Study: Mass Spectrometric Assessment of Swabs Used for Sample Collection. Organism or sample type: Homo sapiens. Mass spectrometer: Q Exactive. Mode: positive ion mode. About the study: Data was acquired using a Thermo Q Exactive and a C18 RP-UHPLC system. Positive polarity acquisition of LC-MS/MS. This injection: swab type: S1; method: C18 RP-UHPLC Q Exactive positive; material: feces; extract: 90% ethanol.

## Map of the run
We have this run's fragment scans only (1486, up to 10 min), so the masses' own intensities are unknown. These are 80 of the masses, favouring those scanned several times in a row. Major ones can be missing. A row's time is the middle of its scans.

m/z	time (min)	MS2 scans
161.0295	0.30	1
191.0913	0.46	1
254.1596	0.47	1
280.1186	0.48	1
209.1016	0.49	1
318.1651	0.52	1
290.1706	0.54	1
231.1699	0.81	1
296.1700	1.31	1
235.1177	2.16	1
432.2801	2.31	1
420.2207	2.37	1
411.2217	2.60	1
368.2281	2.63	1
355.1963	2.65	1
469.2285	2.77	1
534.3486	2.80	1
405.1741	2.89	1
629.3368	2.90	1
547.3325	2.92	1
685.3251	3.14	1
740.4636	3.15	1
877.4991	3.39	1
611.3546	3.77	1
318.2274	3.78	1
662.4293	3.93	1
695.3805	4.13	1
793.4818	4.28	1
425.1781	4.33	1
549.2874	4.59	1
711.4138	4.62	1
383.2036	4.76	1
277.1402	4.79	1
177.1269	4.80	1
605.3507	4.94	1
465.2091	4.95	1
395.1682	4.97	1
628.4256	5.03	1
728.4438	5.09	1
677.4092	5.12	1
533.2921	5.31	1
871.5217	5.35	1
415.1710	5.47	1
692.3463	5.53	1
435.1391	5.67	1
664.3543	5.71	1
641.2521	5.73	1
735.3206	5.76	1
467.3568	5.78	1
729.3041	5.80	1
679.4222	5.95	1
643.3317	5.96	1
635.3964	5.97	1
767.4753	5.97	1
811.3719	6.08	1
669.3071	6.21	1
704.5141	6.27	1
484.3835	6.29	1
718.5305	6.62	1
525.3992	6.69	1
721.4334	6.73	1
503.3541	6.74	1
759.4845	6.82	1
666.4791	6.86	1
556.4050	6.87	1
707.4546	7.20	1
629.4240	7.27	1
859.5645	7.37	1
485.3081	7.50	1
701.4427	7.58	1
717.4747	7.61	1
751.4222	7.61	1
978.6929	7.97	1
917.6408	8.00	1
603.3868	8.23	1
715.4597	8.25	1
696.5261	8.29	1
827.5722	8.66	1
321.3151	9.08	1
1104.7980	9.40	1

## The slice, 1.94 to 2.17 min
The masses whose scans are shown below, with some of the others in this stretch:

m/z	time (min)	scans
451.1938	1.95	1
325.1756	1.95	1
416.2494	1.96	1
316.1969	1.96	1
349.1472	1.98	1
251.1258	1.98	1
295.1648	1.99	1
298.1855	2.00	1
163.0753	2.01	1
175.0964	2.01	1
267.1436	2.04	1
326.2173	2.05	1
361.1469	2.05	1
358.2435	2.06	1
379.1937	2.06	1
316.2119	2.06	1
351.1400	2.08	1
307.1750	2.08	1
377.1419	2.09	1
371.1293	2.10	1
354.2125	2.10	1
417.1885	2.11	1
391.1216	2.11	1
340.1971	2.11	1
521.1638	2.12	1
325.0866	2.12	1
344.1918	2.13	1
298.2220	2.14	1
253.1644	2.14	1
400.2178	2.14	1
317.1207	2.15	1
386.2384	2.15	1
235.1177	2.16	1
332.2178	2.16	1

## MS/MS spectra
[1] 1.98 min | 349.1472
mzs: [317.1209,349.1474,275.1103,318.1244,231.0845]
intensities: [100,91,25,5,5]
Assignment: Likely formula C13H26O9 ([M+Na]+, ion C13H26NaO9+). Estimated probability 0.80.
Peak formulas, by exact mass: 349.1474 = precursor | 317.1209 = C12H22NaO8+ | 275.1103 = C10H20NaO7+ | 231.0845 = C8H16NaO6+

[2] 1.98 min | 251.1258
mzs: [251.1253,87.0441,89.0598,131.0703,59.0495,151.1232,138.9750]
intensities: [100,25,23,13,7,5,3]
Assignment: Ion formula probably C12H20NaO4+. May be an in-source fragment. Estimated probability 0.51.
Peak formulas, by exact mass: 251.1253 = precursor | 131.0703 = C6H11O3+ | 89.0598 = C4H9O2+ | 87.0441 = C4H7O2+ | 59.0495 = C3H7O+

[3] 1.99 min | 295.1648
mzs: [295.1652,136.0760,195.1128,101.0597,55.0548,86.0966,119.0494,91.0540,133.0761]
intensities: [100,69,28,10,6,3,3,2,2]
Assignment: Likely formula C15H22N2O4 ([M+H]+, ion C15H23N2O4+). Estimated probability 0.98.
Peak formulas, by exact mass: 295.1652 = precursor | 195.1128 = C10H15N2O2+ | 136.0760 = C8H10NO+ | 119.0494 = C8H7O+ | 101.0597 = C5H9O2+ | 86.0966 = C5H12N+ | 55.0548 = C4H7+
Chance of each structure for C15H22N2O4 [M+H]+: 15% H-Tyr-Ile-OH, CCC(C)C(NC(=O)C(N)Cc1ccc(O)cc1)C(=O)O | 9% H-Tyr-Leu-OH, CC(C)CC(NC(=O)C(N)Cc1ccc(O)cc1)C(=O)O | 76% other

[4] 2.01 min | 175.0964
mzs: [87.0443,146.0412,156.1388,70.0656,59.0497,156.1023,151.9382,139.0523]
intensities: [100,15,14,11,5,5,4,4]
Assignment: Low-mass fragments fit 87.0443 C4H7O2+, 70.0656 C4H8N+.

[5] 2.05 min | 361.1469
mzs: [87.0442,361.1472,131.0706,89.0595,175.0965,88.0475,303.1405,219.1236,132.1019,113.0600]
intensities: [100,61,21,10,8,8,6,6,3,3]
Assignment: Ion formula probably C14H26NaO9+. Estimated probability 0.60.
Peak formulas, by exact mass: 361.1472 = precursor | 303.1405 = C12H24NaO7+ | 219.1236 = C10H19O5+ | 175.0965 = C8H15O4+ | 131.0706 = C6H11O3+ | 89.0595 = C4H9O2+ | 87.0442 = C4H7O2+
Chance of each structure for C14H26O9 [M+Na]+: 48% CC(=O)OCCOCCOCCOCCOCCOCC(=O)O | 52% other

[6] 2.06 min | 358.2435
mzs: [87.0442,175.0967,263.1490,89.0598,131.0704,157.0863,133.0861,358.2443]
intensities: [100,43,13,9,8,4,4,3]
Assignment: Low-mass fragments fit 131.0704 C6H11O3+, 89.0598 C4H9O2+, 87.0442 C4H7O2+.

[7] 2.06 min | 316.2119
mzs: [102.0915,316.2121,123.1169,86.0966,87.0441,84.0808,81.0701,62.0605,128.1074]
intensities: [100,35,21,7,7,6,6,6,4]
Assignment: Likely formula C16H29NO5 ([M+H]+, ion C16H30NO5+). Estimated probability 0.89.
Peak formulas, by exact mass: 316.2121 = precursor | 128.1074 = C7H14NO+ | 123.1169 = C9H15+ | 102.0915 = C5H12NO+ | 87.0441 = C4H7O2+ | 86.0966 = C5H12N+ | 84.0808 = C5H10N+ | 81.0701 = C6H9+ | 62.0605 = C2H8NO+
Chance of each structure for C16H29NO5 [M+H]+: 11% COC(=O)CCC(=O)OCCN1C(C)(C)CC(O)CC1(C)C | 3% CC1(C)CC(OC(=O)CCCC(=O)O)CC(C)(C)N1CCO (in silico) | 3% COC(=O)CCC(=O)OC1CC(C)(C)N(CCO)C(C)(C)C1 (in silico) | 83% other

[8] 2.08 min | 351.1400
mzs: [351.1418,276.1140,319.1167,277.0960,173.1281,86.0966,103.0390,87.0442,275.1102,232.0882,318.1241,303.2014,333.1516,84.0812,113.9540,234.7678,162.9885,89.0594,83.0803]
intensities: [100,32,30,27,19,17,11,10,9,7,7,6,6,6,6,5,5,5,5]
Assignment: Low-mass fragments fit 103.0390 C4H7O3+, 89.0594 C4H9O2+, 87.0442 C4H7O2+, 86.0966 C5H12N+, 84.0812 C5H10N+.

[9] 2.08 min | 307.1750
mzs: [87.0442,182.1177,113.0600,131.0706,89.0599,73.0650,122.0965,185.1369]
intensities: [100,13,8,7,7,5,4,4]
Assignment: Tentative formulas, best first: C14H27O7+ 0.67. If right, neutral C14H26O7, [M+H]+. Under C14H27O7+: peaks explained: 131.0706 C6H11O3+, 113.0600 C6H9O2+, 89.0599 C4H9O2+, 87.0442 C4H7O2+, 73.0650 C4H9O+.

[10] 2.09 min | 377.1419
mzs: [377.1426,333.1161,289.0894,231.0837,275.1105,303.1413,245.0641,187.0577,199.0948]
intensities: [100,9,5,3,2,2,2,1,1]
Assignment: Ion formula probably C14H26NaO10+. Estimated probability 0.50.
Peak formulas, by exact mass: 377.1426 = precursor | 333.1161 = C12H22NaO9+ | 303.1413 = C12H24NaO7+ | 289.0894 = C10H18NaO8+ | 275.1105 = C10H20NaO7+ | 245.0641 = C8H14NaO7+ | 231.0837 = C8H16NaO6+ | 199.0948 = C8H16NaO4+ | 187.0577 = C6H12NaO5+

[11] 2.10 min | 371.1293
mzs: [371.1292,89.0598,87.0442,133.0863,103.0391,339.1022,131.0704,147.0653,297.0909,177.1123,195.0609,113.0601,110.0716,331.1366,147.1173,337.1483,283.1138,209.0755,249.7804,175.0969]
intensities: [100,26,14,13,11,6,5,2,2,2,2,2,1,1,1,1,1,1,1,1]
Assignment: Low-mass fragments fit 131.0704 C6H11O3+, 113.0601 C6H9O2+, 103.0391 C4H7O3+, 89.0598 C4H9O2+, 87.0442 C4H7O2+. Tentative formulas, best first: C21H20FO5+ 0.35.

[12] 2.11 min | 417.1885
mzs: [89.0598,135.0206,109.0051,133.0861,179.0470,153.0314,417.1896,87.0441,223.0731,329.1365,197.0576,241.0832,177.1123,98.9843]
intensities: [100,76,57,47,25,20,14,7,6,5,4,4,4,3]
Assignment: Low-mass fragments fit 89.0598 C4H9O2+, 87.0441 C4H7O2+. Tentative formulas, best first: C21H30NaO7+ 0.17; C16H34O10P+ 0.15.

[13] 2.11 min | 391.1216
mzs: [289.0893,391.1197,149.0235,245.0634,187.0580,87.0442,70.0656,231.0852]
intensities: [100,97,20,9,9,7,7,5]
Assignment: Low-mass fragments fit 87.0442 C4H7O2+, 70.0656 C4H8N+.

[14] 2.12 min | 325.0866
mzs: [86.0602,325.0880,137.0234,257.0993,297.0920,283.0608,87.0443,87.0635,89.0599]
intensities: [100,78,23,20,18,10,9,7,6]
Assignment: Neutral losses: CO to 297.0920. Low-mass fragments fit 89.0599 C4H9O2+, 87.0443 C4H7O2+, 86.0602 C4H8NO+. Tentative formulas, best first: C10H17N2O10+ 0.24.

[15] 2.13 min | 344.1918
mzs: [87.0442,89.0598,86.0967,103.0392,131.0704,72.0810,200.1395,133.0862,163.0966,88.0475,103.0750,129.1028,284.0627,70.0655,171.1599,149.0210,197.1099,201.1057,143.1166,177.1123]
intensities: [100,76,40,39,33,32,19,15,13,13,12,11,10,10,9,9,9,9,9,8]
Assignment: Ion formula probably C13H30NO9+. This scan alone may not settle the call. Estimated probability 0.80.
Peak formulas, by exact mass: 163.0966 = C7H15O4+ | 131.0704 = C6H11O3+ | 103.0750 = C5H11O2+ | 103.0392 = C4H7O3+ | 89.0598 = C4H9O2+ | 87.0442 = C4H7O2+

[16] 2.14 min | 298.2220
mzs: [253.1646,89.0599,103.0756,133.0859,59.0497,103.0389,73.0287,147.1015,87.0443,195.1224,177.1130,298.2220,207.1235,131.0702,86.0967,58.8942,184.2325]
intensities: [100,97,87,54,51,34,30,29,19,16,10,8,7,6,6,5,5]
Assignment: Ion formula probably C13H32NO6+. Estimated probability 0.69.
Peak formulas, by exact mass: 298.2220 = precursor | 253.1646 = C11H25O6+ | 195.1224 = C8H19O5+ | 147.1015 = C7H15O3+ | 131.0702 = C6H11O3+ | 103.0756 = C5H11O2+ | 103.0389 = C4H7O3+ | 89.0599 = C4H9O2+ | 87.0443 = C4H7O2+ | 73.0287 = C3H5O2+ | 59.0497 = C3H7O+
Chance of each structure for C13H28O6 [M+NH4]+: 12% 1,1-diethoxy-2-[2-[2-(2-methoxyethoxy)ethoxy]ethoxy]ethane, CCOC(COCCOCCOCCOC)OCC | 88% other

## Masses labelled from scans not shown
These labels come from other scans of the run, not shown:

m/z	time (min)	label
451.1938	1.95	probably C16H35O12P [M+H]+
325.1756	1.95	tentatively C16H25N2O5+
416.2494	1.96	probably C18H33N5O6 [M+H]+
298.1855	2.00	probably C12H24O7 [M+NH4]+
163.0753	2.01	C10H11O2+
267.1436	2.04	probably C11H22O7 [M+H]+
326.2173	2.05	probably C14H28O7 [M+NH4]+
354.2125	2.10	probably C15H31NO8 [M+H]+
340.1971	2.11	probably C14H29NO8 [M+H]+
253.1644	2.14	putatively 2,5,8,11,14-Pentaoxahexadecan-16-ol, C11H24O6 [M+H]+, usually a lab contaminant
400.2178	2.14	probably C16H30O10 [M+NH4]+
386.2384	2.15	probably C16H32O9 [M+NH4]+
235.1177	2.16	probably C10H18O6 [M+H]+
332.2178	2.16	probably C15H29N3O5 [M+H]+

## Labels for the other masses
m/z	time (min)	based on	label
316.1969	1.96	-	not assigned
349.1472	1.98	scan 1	probably C13H26O9 [M+Na]+
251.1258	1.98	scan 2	tentatively C12H20NaO4+
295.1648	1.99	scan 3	probably C15H22N2O4 [M+H]+
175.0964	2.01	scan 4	not assigned
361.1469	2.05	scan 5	tentatively C14H26NaO9+
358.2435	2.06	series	probably a PEG-type polymer or detergent, in a series 44.026 Da apart in neutral mass
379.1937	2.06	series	probably a PEG-type polymer or detergent, in a series 44.026 Da apart in neutral mass
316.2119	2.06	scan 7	probably C16H29NO5 [M+H]+
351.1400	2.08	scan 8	not assigned
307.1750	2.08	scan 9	not assigned
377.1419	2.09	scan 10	tentatively C14H26NaO10+
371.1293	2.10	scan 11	not assigned
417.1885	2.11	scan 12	not assigned
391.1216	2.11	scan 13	not assigned
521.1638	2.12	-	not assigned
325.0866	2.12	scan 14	not assigned
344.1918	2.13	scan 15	tentatively C13H30NO9+
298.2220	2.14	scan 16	tentatively C13H32NO6+
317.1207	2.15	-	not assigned